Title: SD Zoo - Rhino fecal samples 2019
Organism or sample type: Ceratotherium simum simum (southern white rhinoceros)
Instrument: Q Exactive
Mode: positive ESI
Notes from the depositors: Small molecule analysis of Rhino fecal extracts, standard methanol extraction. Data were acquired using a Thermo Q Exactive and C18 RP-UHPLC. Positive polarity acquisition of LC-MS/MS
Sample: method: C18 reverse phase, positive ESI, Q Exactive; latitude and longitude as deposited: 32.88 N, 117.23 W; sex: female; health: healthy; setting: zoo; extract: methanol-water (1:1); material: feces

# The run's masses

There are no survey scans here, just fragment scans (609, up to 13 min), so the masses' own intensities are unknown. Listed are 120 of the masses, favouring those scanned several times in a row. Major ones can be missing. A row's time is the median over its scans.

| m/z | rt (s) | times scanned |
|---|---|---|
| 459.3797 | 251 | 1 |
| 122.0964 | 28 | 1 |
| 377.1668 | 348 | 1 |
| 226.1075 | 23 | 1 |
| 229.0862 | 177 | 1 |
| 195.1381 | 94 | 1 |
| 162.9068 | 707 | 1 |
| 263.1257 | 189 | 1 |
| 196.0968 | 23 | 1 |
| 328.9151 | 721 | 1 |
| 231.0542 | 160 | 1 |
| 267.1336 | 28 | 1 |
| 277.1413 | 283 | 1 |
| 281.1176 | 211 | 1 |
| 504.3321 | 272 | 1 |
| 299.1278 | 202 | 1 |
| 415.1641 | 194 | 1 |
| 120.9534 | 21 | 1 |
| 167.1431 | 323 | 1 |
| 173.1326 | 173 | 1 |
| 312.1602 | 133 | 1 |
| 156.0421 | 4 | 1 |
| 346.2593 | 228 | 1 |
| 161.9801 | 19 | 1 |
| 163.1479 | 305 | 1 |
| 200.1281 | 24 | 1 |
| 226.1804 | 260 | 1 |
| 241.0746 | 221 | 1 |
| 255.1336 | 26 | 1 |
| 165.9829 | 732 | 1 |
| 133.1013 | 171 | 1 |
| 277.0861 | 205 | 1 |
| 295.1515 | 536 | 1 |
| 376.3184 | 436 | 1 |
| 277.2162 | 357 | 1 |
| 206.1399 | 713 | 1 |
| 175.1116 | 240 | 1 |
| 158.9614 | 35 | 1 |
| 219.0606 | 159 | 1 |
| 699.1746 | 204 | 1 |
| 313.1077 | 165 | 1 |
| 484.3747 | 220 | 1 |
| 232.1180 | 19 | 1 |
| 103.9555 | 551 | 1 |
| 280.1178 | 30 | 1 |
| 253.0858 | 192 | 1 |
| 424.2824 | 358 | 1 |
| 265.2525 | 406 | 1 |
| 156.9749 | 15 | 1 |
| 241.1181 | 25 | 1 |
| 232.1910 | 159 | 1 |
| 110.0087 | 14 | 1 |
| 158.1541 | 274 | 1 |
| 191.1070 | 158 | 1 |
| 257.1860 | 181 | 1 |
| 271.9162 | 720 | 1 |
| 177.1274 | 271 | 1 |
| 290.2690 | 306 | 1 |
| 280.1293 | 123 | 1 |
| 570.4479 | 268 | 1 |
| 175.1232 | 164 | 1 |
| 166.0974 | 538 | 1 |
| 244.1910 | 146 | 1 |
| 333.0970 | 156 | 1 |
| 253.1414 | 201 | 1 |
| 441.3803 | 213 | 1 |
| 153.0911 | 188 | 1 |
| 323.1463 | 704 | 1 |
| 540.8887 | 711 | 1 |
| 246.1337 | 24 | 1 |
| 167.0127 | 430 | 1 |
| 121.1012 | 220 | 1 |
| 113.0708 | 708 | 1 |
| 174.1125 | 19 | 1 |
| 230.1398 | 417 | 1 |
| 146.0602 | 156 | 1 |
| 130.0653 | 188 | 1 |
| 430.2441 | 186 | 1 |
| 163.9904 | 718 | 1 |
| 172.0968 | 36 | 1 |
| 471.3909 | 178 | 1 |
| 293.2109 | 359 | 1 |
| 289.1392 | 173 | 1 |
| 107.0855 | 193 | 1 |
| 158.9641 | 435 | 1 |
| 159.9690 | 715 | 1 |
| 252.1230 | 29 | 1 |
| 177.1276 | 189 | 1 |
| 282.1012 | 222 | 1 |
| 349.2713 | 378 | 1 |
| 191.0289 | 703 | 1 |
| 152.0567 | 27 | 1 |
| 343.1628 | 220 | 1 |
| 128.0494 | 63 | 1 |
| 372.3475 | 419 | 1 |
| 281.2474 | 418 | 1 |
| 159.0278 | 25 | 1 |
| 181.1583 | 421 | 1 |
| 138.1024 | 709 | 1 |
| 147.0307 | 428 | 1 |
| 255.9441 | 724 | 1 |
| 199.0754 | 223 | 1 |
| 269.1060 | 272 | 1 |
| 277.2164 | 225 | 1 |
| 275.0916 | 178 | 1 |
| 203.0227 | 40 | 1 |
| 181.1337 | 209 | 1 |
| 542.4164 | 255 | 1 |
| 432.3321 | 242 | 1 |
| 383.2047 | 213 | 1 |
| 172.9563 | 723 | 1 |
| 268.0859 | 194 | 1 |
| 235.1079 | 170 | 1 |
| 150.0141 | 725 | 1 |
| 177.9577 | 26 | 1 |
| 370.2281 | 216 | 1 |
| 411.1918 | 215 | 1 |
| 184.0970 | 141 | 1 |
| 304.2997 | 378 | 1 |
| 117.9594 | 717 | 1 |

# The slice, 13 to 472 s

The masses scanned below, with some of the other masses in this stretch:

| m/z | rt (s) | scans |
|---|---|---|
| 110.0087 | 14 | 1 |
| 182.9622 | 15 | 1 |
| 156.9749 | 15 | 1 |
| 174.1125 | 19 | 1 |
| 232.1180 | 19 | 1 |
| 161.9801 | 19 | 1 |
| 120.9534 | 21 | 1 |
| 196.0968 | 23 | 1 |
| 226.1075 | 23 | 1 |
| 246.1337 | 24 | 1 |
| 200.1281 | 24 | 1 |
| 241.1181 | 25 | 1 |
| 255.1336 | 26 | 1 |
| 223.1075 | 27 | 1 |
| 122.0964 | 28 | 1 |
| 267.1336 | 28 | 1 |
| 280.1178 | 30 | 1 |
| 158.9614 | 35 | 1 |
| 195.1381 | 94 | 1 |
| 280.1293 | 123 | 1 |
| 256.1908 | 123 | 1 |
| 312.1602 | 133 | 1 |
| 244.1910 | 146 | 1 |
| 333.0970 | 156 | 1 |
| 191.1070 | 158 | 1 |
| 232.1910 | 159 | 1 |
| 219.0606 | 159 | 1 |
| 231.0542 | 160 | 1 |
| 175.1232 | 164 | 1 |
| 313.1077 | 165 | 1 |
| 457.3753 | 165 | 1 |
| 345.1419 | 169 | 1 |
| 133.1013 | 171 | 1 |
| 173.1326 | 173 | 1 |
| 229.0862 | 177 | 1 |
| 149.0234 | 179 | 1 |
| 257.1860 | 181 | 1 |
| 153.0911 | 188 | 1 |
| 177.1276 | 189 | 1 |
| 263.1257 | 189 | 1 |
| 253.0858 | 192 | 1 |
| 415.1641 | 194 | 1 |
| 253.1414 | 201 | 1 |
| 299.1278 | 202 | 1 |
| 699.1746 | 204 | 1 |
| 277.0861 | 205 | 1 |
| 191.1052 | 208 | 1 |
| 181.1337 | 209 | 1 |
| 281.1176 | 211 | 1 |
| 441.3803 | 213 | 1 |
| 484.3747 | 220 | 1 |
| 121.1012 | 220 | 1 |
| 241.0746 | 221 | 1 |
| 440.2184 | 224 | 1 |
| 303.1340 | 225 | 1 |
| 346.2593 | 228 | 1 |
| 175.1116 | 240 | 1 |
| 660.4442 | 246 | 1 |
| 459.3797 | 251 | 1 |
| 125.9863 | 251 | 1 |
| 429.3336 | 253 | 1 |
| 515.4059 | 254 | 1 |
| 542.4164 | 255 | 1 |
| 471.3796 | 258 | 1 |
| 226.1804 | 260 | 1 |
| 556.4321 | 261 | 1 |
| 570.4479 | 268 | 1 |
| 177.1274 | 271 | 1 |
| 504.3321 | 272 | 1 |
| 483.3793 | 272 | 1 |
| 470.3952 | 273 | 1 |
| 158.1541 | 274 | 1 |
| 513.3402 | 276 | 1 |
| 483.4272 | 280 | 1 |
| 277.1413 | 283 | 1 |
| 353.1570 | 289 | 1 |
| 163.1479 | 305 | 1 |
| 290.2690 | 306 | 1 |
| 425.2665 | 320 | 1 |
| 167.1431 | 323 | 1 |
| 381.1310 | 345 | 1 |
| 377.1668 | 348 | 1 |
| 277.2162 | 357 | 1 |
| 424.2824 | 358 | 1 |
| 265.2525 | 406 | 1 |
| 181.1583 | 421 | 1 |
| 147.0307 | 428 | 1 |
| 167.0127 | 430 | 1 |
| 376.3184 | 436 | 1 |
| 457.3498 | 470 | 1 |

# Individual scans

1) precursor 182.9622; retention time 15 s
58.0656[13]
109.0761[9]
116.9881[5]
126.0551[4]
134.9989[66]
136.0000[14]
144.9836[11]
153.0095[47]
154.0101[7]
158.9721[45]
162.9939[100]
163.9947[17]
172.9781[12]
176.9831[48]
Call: Not annotated.

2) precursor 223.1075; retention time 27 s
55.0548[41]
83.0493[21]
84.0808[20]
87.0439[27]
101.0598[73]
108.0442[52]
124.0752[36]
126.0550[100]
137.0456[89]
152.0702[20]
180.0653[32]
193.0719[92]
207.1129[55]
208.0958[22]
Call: Tentative composition C11H15N2O3+. Estimated probability 0.53.
Peaks: 55.0548 C4H7+; 83.0493 C5H7O+; 84.0808 C5H10N+; 87.0439 C4H7O2+; 101.0598 C5H9O2+; 108.0442 C6H6NO+; 124.0752 C7H10NO+; 126.0550 C6H8NO2+; 152.0702 C8H10NO2+; 180.0653 C9H10NO3+

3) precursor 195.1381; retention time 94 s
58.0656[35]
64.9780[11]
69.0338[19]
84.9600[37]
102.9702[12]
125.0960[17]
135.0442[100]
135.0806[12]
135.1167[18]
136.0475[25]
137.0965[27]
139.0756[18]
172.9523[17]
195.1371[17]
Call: C12H19O2+; most likely C12H18O2 as [M+H]+. No structure assigned.

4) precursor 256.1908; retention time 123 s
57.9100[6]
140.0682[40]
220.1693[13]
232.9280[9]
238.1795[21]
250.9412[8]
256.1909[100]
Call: Tentative composition C14H26NO3+.

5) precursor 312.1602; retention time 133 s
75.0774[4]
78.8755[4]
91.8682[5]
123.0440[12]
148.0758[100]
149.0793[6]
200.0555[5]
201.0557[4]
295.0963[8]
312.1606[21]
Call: Fragments with one fitting formula: 123.0440 C7H7O2+. Tentative formulas, best first: C19H22NO3+, score 0.23.

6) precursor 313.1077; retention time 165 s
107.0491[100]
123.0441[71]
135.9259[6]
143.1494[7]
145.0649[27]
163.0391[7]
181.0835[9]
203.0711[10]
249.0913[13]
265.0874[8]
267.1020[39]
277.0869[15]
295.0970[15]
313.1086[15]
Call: C18H17O5+; most likely C18H16O5 as [M+H]+. No structure assigned. Estimated probability 0.84.
Peaks: 107.0491 C7H7O+; 123.0441 C7H7O2+; 145.0649 C10H9O+; 163.0391 C9H7O3+; 203.0711 C12H11O3+; 249.0913 C17H13O2+; 267.1020 C17H15O3+; 277.0869 C18H13O3+; 295.0970 C18H15O4+; 313.1086 precursor

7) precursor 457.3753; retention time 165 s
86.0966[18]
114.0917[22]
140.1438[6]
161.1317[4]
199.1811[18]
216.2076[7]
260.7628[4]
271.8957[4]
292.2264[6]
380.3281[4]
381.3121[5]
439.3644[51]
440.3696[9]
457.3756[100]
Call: Precursor loses H2O to 439.3644. Tentative formulas, best first: C24H49N4O4+, score 0.89. Top candidate: [M+H]+ of C24H48N4O4. Under C24H49N4O4+: assigned ions: 439.3644 C24H47N4O3+, 381.3121 C22H41N2O3+, 380.3281 C22H42N3O2+, 216.2076 C11H26N3O+, 199.1811 C11H23N2O+, 161.1317 C12H17+, 140.1438 C9H18N+, 114.0917 C6H12NO+, 86.0966 C5H12N+.

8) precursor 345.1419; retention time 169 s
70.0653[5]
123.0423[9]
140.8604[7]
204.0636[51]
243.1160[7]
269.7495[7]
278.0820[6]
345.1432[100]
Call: Tentative composition C16H22N2NaO5+. Estimated probability 0.82.
Peaks: 70.0653 C4H8N+; 123.0423 C5H8NaO2+; 204.0636 C9H11NNaO3+; 345.1432 precursor

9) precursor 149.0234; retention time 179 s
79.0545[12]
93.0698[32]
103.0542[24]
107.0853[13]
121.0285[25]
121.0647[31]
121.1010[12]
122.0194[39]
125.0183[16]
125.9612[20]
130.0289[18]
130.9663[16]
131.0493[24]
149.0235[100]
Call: Composition C8H5O3+; not identified further.

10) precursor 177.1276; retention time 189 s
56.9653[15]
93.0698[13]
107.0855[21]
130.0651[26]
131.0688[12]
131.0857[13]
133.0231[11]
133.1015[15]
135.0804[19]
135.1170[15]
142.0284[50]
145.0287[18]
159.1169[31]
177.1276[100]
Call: Composition C12H17O+; not identified further. Estimated probability 0.99.
Peaks: 93.0698 C7H9+; 107.0855 C8H11+; 131.0857 C10H11+; 133.1015 C10H13+; 135.0804 C9H11O+; 135.1170 C10H15+; 159.1169 C12H15+; 177.1276 precursor

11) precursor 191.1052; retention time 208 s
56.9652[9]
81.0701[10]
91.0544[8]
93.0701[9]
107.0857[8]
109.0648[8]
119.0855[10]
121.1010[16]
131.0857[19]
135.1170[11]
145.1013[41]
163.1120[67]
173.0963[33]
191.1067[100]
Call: Fragments with one fitting formula: 163.1120 C11H15O+, 145.1013 C11H13+, 135.1170 C10H15+, 131.0857 C10H11+, 121.1010 C9H13+, 119.0855 C9H11+, 109.0648 C7H9O+, 107.0857 C8H11+, 93.0701 C7H9+, 91.0544 C7H7+, 81.0701 C6H9+.

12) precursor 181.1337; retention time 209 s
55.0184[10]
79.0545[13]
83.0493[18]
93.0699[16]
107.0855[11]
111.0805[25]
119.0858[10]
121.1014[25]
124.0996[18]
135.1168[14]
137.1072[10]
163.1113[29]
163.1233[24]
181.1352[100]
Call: Precursor loses H2O to 163.1233. Fragments with one fitting formula: 163.1233 C10H15N2+, 137.1072 C8H13N2+, 135.1168 C10H15+, 121.1014 C9H13+, 119.0858 C9H11+, 111.0805 C7H11O+, 107.0855 C8H11+, 93.0699 C7H9+, 83.0493 C5H7O+, 79.0545 C6H7+.

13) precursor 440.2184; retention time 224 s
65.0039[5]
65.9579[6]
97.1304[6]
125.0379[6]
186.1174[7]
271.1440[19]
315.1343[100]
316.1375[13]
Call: Tentative composition C24H30N3O5+. This scan alone may not settle the call. Estimated probability 0.80.
Peaks: 271.1440 C16H19N2O2+; 315.1343 C17H19N2O4+

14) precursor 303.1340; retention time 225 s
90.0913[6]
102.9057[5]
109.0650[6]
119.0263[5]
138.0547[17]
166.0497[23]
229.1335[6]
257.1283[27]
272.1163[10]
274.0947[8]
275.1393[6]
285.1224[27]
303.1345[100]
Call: C16H19N2O4+; most likely C16H18N2O4 as [M+H]+. No structure assigned. Estimated probability 0.83.
Peaks: 90.0913 C4H12NO+; 109.0650 C7H9O+; 138.0547 C7H8NO2+; 166.0497 C8H8NO3+; 229.1335 C14H17N2O+; 257.1283 C15H17N2O2+; 272.1163 C15H16N2O3+•; 274.0947 C14H14N2O4+•; 275.1393 C15H19N2O3+; 303.1345 precursor

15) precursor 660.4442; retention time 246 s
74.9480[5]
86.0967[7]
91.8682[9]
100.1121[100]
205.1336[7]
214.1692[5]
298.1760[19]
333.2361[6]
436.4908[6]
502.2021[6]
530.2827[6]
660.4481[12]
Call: Fragments with one fitting formula: 100.1121 C6H14N+, 86.0967 C5H12N+.

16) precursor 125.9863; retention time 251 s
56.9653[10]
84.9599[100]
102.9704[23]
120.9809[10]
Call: Probably not a sample metabolite as such: calcium adduct ion, CaC3H4NO2+. Estimated probability 0.65.

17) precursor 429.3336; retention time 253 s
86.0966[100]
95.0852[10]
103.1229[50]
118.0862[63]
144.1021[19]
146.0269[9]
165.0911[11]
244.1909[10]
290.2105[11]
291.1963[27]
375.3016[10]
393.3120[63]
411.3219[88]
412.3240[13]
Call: Precursor loses 2 H2O to 393.3120, 3 H2O to 375.3016. Fragments with one fitting formula: 165.0911 C10H13O2+, 144.1021 C7H14NO2+, 118.0862 C5H12NO2+, 103.1229 C5H15N2+, 95.0852 C7H11+, 86.0966 C5H12N+. Tentative formulas, best first: C23H45N2O5+, score 0.41.

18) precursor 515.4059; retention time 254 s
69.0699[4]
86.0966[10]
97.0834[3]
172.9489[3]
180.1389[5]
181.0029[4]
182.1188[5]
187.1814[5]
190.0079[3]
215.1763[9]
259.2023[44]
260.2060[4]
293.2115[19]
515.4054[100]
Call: Fragments with one fitting formula: 86.0966 C5H12N+, 69.0699 C5H9+. Tentative formulas, best first: C28H55N2O6+, score 0.11.

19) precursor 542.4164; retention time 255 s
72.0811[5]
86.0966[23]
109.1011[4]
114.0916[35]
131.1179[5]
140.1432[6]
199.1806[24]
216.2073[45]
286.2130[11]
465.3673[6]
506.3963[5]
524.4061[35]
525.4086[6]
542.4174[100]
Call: Tentative composition C29H56N3O6+. Another ion of the same compound would help confirm this. Estimated probability 0.61.
Peaks: 72.0811 C4H10N+; 86.0966 C5H12N+; 109.1011 C8H13+; 114.0916 C6H12NO+; 131.1179 C6H15N2O+; 140.1432 C9H18N+; 199.1806 C11H23N2O+; 216.2073 C11H26N3O+; 286.2130 C14H28N3O3+; 506.3963 C29H52N3O4+; 524.4061 C29H54N3O5+; 542.4174 precursor

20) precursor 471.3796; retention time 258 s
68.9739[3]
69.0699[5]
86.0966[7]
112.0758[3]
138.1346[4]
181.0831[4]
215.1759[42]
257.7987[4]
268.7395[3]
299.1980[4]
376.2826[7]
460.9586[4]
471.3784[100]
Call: Fragments with one fitting formula: 112.0758 C6H10NO+, 86.0966 C5H12N+, 69.0699 C5H9+. Tentative formulas, best first: C26H51N2O5+, score 0.36.

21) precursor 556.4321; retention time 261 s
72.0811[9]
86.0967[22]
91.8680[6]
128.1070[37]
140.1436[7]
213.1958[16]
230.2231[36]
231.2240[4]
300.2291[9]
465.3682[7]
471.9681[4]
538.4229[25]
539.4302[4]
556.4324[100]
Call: Tentative composition C30H58N3O6+. Estimated probability 0.66.
Peaks: 72.0811 C4H10N+; 86.0967 C5H12N+; 128.1070 C7H14NO+; 140.1436 C9H18N+; 213.1958 C12H25N2O+; 230.2231 C12H28N3O+; 300.2291 C15H30N3O3+; 465.3682 C27H49N2O4+; 538.4229 C30H56N3O5+; 539.4302 C30H57N3O5+•; 556.4324 precursor

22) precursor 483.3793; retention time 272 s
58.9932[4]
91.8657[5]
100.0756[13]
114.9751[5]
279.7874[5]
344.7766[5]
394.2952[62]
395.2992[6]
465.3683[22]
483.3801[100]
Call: Tentative composition C27H51N2O5+. Estimated probability 0.67.
Peaks: 100.0756 C5H10NO+; 394.2952 C23H40NO4+; 465.3683 C27H49N2O4+; 483.3801 precursor

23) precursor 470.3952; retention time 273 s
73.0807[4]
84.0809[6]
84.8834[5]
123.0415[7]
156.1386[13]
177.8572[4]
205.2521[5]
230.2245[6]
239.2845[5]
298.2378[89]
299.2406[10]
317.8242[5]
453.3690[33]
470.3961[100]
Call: Tentative composition C26H52N3O4+. Estimated probability 0.60.
Peaks: 84.0809 C5H10N+; 156.1386 C9H18NO+; 298.2378 C17H32NO3+; 453.3690 C26H49N2O4+; 470.3961 precursor

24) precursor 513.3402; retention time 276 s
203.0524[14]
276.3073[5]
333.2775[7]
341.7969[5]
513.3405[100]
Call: Tentative composition C26H50NaO8+. Estimated probability 0.86.
Possible structures for C26H50O8 [M+Na]+ (probability): CC(=CC(=O)OC(O)C(O)C(O)C(O)C(O)CO)CCCC(C)CCCC(C)CCCC(C)C 0.08; CCCCCCCCCCCCC(CCCCCCC(=O)O)OC1OC(CO)C(O)C(O)C1O 0.04; CCCCCCCCCCCCCCC(CCCCC(=O)O)OC1OC(CO)C(O)C(O)C1O 0.03; not listed 0.85
Peaks: 203.0524 C6H12NaO6+; 333.2775 C20H38NaO2+; 513.3405 precursor

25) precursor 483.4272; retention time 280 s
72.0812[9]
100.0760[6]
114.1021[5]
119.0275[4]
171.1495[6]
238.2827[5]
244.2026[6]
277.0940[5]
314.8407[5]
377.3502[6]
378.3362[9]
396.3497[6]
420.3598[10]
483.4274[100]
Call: C27H55N4O3+; most likely C27H54N4O3 as [M+H]+. No structure assigned. This scan alone may not settle the call. Estimated probability 0.86.
Possible structures for C27H54N4O3 [M+H]+ (probability): N=C(N)NCCCCNC(=O)CCCCCCCCCCCCCCCCCCCCC(=O)O (in silico) 0.12; CN(C)C(=N)NCCCCNC(=O)CCCCCCCCCCCCCCCCCCC(=O)O (in silico) 0.08; not listed 0.80
Peaks: 72.0812 C4H10N+; 100.0760 C5H10NO+; 114.1021 C5H12N3+; 171.1495 C9H19N2O+; 244.2026 C12H26N3O2+; 378.3362 C24H44NO2+; 396.3497 C27H44N2+•; 483.4274 precursor

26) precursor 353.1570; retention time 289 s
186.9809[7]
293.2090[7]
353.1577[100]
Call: Tentative composition C16H26NaO7+. This scan alone may not settle the call.

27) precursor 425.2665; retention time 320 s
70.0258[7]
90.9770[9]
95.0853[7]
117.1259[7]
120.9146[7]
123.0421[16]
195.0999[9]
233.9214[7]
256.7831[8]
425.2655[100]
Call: Tentative composition C25H38NaO4+.

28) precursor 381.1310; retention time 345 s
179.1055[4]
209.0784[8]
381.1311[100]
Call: Tentative composition C20H22NaO6+. This scan alone may not settle the call. Estimated probability 0.80.
Peaks: 209.0784 C9H14NaO4+; 381.1311 precursor

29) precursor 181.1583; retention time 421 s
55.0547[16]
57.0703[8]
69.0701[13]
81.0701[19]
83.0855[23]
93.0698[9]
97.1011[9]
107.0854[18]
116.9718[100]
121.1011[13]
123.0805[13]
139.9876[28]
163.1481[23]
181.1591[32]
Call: Composition C12H21O+; not identified further. Estimated probability 1.00.
Peaks: 55.0547 C4H7+; 57.0703 C4H9+; 69.0701 C5H9+; 81.0701 C6H9+; 83.0855 C6H11+; 93.0698 C7H9+; 97.1011 C7H13+; 107.0854 C8H11+; 121.1011 C9H13+; 123.0805 C8H11O+; 163.1481 C12H19+; 181.1591 precursor

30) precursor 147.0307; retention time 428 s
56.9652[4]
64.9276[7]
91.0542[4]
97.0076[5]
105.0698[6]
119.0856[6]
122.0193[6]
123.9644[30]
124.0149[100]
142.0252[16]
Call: Not annotated.

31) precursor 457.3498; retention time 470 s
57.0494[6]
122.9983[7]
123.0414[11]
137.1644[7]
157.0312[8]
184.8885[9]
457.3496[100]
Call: Tentative composition C24H50NaO6+. This scan alone may not settle the call.

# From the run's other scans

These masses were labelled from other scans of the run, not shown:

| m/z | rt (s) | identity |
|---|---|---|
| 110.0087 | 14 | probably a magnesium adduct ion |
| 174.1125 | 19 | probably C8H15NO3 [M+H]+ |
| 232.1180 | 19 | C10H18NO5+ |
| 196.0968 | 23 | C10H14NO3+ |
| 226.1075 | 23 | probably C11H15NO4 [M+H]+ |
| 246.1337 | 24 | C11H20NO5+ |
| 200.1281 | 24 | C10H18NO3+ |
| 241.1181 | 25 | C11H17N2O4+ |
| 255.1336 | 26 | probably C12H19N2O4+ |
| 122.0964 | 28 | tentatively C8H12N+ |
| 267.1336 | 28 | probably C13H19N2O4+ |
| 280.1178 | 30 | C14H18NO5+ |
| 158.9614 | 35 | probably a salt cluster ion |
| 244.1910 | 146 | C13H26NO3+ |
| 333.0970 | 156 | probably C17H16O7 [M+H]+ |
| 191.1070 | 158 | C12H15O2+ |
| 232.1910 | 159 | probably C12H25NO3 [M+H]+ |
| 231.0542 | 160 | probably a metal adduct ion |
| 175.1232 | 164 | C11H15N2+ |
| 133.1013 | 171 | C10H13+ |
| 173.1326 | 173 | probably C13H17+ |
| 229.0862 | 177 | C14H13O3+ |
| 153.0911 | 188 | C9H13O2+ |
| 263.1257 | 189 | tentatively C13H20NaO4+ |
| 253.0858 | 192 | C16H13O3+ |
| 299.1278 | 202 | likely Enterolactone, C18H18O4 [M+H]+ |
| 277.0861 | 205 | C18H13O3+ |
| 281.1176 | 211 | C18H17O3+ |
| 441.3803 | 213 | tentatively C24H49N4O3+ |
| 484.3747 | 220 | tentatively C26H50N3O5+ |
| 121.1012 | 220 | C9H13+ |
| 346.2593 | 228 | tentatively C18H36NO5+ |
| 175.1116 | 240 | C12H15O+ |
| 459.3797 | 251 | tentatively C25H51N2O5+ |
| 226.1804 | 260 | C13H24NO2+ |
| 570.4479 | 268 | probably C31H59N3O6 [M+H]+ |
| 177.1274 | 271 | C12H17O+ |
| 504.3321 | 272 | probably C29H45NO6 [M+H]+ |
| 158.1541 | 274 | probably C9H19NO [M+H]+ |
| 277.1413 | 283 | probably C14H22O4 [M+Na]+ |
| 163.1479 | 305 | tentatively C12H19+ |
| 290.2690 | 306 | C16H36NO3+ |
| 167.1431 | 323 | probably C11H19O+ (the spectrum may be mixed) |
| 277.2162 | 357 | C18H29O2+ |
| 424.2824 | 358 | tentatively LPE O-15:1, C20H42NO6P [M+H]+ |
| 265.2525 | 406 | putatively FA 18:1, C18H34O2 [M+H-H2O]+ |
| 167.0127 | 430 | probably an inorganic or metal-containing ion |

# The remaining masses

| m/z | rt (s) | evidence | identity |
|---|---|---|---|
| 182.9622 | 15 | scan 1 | unlabelled |
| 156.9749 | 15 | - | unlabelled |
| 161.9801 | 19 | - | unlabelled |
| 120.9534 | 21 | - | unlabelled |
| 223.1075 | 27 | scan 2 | tentatively C11H15N2O3+ |
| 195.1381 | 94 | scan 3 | probably C12H18O2 [M+H]+ |
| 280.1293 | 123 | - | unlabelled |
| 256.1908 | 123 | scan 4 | tentatively C14H26NO3+ |
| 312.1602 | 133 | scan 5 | unlabelled |
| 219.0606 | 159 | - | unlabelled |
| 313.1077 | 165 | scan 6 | probably C18H16O5 [M+H]+ |
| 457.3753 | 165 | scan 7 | unlabelled |
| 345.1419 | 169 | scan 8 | tentatively C16H22N2NaO5+ |
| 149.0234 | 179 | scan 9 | probably C8H5O3+ |
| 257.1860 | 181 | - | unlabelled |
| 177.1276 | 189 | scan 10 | C12H17O+ |
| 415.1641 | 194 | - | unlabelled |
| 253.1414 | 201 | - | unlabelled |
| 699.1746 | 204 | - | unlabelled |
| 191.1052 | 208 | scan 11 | unlabelled |
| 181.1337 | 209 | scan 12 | unlabelled |
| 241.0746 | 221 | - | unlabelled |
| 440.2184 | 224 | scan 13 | tentatively C24H30N3O5+ |
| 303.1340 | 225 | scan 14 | probably C16H18N2O4 [M+H]+ |
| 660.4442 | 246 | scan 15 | unlabelled |
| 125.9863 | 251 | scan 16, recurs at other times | probably a calcium adduct ion (perhaps background, or a peak's tail) |
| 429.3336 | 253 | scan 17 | unlabelled |
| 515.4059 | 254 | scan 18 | unlabelled |
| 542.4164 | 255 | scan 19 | tentatively C29H56N3O6+ |
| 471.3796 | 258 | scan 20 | unlabelled |
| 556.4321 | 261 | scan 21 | tentatively C30H58N3O6+ |
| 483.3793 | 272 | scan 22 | tentatively C27H51N2O5+ |
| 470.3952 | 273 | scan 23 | tentatively C26H52N3O4+ |
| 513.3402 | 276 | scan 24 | tentatively C26H50NaO8+ |
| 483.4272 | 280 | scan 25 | probably C27H54N4O3 [M+H]+ |
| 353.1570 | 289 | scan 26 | tentatively C16H26NaO7+ |
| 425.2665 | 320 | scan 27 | tentatively C25H38NaO4+ |
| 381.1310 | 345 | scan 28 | tentatively C20H22NaO6+ |
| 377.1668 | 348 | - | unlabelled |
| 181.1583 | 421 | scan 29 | C12H21O+ |
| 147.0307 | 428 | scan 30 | unlabelled |
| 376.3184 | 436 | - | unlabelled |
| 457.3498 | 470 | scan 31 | tentatively C24H50NaO6+ |